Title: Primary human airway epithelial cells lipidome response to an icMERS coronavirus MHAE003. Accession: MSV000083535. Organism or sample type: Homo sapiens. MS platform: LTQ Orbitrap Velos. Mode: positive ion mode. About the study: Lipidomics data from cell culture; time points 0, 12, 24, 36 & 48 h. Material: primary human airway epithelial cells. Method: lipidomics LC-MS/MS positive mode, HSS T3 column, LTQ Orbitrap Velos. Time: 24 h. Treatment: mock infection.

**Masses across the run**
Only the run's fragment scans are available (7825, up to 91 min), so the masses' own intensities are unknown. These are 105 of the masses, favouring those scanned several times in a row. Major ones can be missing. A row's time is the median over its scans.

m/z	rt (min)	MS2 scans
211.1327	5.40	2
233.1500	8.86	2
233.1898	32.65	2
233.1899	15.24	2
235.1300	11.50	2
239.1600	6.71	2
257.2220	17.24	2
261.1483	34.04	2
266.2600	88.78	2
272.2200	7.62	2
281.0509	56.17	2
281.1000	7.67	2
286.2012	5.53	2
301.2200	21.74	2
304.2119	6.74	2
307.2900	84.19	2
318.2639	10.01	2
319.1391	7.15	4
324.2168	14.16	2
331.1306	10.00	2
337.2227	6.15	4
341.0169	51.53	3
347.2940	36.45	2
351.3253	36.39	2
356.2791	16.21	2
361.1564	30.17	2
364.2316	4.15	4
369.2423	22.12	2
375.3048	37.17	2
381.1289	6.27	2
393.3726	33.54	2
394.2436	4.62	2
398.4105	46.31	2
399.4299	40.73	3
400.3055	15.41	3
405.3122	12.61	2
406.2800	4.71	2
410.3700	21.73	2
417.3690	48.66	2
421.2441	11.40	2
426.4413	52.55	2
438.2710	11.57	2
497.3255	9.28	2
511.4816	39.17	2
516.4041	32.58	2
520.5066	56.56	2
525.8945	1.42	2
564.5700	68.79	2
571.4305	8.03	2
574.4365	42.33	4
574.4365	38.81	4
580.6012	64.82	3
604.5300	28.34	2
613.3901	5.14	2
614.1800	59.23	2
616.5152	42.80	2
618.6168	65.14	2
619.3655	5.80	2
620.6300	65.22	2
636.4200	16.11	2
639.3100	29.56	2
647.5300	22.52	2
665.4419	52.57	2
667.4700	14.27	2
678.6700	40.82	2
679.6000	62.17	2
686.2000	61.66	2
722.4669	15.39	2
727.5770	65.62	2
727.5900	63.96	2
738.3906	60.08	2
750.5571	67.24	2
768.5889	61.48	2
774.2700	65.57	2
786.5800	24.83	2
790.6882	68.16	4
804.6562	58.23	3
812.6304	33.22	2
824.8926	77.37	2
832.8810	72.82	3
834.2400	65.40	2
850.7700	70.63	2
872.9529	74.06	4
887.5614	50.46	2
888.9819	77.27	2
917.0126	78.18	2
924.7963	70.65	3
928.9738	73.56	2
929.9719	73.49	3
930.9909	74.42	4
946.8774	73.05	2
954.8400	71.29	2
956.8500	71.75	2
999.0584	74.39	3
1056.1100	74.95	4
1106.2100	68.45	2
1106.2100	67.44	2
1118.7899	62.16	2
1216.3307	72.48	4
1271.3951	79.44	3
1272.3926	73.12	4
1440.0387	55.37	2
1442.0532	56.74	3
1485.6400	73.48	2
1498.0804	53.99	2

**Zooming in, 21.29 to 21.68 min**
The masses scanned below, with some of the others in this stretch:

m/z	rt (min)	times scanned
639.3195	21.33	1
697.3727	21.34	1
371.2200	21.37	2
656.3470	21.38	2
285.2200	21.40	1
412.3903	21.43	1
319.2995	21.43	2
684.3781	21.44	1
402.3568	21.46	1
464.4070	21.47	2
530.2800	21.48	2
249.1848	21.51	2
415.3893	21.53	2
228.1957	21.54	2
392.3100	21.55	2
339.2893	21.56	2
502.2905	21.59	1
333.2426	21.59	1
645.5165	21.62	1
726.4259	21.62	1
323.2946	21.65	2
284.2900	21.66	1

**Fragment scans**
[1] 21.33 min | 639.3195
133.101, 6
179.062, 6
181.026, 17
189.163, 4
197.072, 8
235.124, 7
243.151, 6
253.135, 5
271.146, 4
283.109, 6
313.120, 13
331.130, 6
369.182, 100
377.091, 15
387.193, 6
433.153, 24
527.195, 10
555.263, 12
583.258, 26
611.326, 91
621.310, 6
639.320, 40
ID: Precursor loses CO to 611.326, C4H8 to 583.258. Small ions: 133.101 C10H13+.

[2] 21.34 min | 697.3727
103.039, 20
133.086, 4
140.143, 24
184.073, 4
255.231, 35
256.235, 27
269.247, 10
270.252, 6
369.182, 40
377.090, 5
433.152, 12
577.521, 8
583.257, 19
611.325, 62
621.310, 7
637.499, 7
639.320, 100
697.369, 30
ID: Small ions: 140.143 C9H18N+, 103.039 C4H7O3+.

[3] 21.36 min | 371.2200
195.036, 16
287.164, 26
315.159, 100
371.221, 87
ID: Tentative composition C23H31O4+.
Peaks:
- 371.221: precursor
- 315.159: C19H23O4+ (C4H8 lost)
- 287.164: C18H23O3+ (C5H8O lost)

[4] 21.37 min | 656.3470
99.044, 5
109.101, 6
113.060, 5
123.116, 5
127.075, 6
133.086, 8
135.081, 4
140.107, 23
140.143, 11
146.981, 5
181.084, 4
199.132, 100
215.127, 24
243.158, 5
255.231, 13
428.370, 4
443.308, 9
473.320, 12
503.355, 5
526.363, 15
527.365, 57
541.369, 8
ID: Small ions: 140.143 C9H18N+, 123.116 C9H15+, 109.101 C8H13+.

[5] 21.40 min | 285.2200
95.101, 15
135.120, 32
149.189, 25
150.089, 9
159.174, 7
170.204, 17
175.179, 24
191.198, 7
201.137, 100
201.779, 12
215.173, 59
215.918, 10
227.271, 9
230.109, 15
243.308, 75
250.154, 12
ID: Composition C20H29O+; not identified further. A better scan would help confirm this. Much of the strong signal is not assigned to this ion.

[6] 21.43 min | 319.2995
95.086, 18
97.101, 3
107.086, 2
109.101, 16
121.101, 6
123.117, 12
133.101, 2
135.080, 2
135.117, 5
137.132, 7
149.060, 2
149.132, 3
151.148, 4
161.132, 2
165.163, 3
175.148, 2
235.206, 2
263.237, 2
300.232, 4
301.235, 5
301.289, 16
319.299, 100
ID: Composition C22H39O+; not identified further. Likely class: Fatty Acyls.
Peaks:
- 319.299: precursor
- 301.289: C22H37+ (H2O lost)
- 263.237: C18H31O+ (C4H8 lost)
- 235.206: C16H27O+ (C6H12 lost)
- 175.148: C13H19+
- 165.163: C12H21+
- 161.132: C12H17+
- 151.148: C11H19+
- 149.132: C11H17+
- 137.132: C10H17+
- 135.117: C10H15+
- 135.080: C9H11O+
- 133.101: C10H13+
- 123.117: C9H15+
- 121.101: C9H13+
- 109.101: C8H13+
- 107.086: C8H11+
- 97.101: C7H13+
- 95.086: C7H11+

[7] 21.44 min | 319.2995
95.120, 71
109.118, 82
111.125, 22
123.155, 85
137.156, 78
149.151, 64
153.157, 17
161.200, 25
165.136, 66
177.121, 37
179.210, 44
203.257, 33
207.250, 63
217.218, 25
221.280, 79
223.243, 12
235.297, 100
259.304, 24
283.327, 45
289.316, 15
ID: Composition C22H39O+; not identified further. A better scan would help confirm this. Much of the strong signal is not assigned to this ion.

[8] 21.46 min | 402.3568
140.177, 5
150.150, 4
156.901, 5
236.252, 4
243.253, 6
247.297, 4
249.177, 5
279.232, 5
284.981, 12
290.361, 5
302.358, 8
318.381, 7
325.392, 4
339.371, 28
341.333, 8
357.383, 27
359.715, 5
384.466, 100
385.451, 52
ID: Tentative composition C23H48NO4+. A better scan would help confirm this.

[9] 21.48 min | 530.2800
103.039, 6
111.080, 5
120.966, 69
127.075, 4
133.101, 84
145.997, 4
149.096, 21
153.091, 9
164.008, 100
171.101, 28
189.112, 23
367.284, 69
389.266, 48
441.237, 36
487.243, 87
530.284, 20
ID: Ion C24H46NNaO8P+, likely [M+Na]+ of C24H46NO8P; structure open. Likely class: Glycerophospholipids.
Structure candidates for C24H46NO8P [M+Na]+, most likely first:
- CCCCCCCCC=CCCCCCCCC(=O)OCC(COP(=O)(O)OCCN)OC=O (in silico) (7%)
- CCCCCCCCC=CCCCCCCCC(=O)OC(COC=O)COP(=O)(O)OCCN (in silico) (5%)
- none of these (88%)
Peaks:
- 530.284: precursor
- 487.243: C22H41NaO8P+ (C2H5N lost)
- 389.266: C22H38NaO4+
- 189.112: C9H17O4+
- 171.101: C9H15O3+
- 164.008: C2H8NNaO4P+
- 153.091: C9H13O2+
- 149.096: C10H13O+
- 145.997: C2H6NNaO3P+
- 133.101: C10H13+
- 127.075: C7H11O2+
- 111.080: C7H11O+
- 103.039: C4H7O3+

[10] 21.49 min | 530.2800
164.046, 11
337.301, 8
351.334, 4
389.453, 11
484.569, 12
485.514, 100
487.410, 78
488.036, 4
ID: Composition C24H46NNaO8P+; not identified further. A better scan would help confirm this. Much of the strong signal is not assigned to this ion.

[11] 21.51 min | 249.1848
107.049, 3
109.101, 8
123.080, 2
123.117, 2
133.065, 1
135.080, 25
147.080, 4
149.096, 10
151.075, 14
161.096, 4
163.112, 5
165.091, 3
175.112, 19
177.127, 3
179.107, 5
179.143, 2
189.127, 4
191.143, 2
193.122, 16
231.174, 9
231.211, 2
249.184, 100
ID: Ion C16H25O2+, likely [M+H]+ of C16H24O2; structure open.
Peaks:
- 249.184: precursor
- 231.174: C16H23O+ (H2O lost)
- 193.122: C12H17O2+ (C4H8 lost)
- 191.143: C13H19O+ (C3H6O lost)
- 189.127: C13H17O+ (C3H8O lost)
- 179.143: C12H19O+ (C4H6O lost)
- 179.107: C11H15O2+ (C5H10 lost)
- 177.127: C12H17O+ (C4H8O lost)
- 175.112: C12H15O+ (C4H10O lost)
- 165.091: C10H13O2+ (C6H12 lost)
- 163.112: C11H15O+ (C5H10O lost)
- 161.096: C11H13O+ (C5H12O lost)
- 151.075: C9H11O2+ (C7H14 lost)
- 149.096: C10H13O+
- 147.080: C10H11O+
- 135.080: C9H11O+
- 133.065: C9H9O+
- 123.117: C9H15+
- 123.080: C8H11O+
- 109.101: C8H13+
- 107.049: C7H7O+

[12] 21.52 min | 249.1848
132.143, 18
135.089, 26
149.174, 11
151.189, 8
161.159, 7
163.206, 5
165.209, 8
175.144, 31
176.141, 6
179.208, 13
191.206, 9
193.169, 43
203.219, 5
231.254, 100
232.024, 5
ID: Composition C16H25O2+; not identified further. A better scan would help confirm this. Much of the strong signal is not assigned to this ion.

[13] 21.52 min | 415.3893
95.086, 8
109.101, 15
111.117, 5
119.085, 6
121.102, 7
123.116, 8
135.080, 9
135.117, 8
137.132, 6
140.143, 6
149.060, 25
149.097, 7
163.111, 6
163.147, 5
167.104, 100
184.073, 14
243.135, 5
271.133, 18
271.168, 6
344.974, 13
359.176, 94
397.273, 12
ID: Small ions: 149.097 C10H13O+, 140.143 C9H18N+, 137.132 C10H17+, 135.117 C10H15+, 123.116 C9H15+, 121.102 C9H13+, 119.085 C9H11+, 111.117 C8H15+, 109.101 C8H13+, 95.086 C7H11+.

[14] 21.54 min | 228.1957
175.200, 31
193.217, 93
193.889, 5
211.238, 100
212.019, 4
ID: Tentative composition C13H26NO2+. A better scan would help confirm this. Much of the strong signal is not assigned to this ion.

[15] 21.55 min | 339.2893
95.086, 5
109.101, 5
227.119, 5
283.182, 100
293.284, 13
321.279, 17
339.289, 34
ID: Composition C21H39O3+; not identified further. Much of the strong signal is not assigned to this ion.

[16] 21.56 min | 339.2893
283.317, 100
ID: Composition C21H39O3+; not identified further. A better scan would help confirm this. Much of the strong signal is not assigned to this ion.

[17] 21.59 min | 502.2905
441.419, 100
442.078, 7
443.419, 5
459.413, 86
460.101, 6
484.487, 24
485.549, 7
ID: Tentative composition C23H46NNaO7P+. A better scan would help confirm this. Much of the strong signal is not assigned to this ion.

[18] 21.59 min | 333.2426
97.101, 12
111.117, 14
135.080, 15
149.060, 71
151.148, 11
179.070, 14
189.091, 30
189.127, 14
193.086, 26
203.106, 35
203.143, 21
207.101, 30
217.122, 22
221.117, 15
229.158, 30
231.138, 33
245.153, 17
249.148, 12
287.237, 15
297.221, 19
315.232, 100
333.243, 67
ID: Composition C21H33O3+; not identified further.
Peaks:
- 333.243: precursor
- 315.232: C21H31O2+ (H2O lost)
- 297.221: C21H29O+ (2 H2O lost)
- 287.237: C20H31O+ (CH2O2 lost)
- 249.148: C15H21O3+ (C6H12 lost)
- 245.153: C16H21O2+ (C5H12O lost)
- 231.138: C15H19O2+
- 229.158: C16H21O+
- 221.117: C13H17O3+
- 217.122: C14H17O2+
- 207.101: C12H15O3+
- 203.143: C14H19O+
- 203.106: C13H15O2+
- 193.086: C11H13O3+
- 189.127: C13H17O+
- 189.091: C12H13O2+
- 179.070: C10H11O3+
- 151.148: C11H19+
- 149.060: C9H9O2+
- 135.080: C9H11O+
- 111.117: C8H15+
- 97.101: C7H13+

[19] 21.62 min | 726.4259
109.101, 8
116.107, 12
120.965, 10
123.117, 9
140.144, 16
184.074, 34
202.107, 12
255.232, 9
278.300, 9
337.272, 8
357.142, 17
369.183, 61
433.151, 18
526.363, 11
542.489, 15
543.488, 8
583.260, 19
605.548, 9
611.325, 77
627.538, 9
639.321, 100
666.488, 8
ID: Small ions: 140.144 C9H18N+, 123.117 C9H15+, 109.101 C8H13+.

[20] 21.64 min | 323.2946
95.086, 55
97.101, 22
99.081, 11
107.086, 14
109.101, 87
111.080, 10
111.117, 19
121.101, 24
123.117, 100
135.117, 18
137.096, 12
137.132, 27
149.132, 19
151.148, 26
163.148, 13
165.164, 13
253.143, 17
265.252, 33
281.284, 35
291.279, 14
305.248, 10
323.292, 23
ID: Composition C21H39O2+; not identified further.
Peaks:
- 323.292: precursor
- 281.284: C19H37O+ (C2H2O lost)
- 265.252: C18H33O+ (C3H6O lost)
- 165.164: C12H21+
- 163.148: C12H19+
- 151.148: C11H19+
- 149.132: C11H17+
- 137.132: C10H17+
- 137.096: C9H13O+
- 135.117: C10H15+
- 123.117: C9H15+
- 121.101: C9H13+
- 111.117: C8H15+
- 111.080: C7H11O+
- 109.101: C8H13+
- 107.086: C8H11+
- 99.081: C6H11O+
- 97.101: C7H13+
- 95.086: C7H11+

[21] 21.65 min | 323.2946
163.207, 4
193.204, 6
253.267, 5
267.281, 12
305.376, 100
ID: Composition C21H39O2+; not identified further. A better scan would help confirm this. Much of the strong signal is not assigned to this ion.

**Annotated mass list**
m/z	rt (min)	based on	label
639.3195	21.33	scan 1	no label
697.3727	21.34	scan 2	no label
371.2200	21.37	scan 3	tentatively C23H31O4+
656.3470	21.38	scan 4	no label
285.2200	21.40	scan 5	probably C20H29O+ (the spectrum may be mixed)
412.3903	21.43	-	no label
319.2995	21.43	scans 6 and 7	C22H39O+
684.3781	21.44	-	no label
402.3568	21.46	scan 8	tentatively C23H48NO4+
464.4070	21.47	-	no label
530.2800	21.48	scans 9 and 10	probably C24H46NO8P [M+Na]+
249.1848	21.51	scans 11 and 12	probably C16H24O2 [M+H]+
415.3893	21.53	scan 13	no label
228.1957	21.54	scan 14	tentatively C13H26NO2+ (the spectrum may be mixed)
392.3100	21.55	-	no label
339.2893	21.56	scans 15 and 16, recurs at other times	probably C21H39O3+ (the spectrum may be mixed) (perhaps background, or a peak's tail)
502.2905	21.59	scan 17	tentatively C23H46NNaO7P+ (the spectrum may be mixed)
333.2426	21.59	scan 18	C21H33O3+
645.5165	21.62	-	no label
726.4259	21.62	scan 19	no label
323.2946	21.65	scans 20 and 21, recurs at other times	C21H39O2+ (perhaps background, or a peak's tail)
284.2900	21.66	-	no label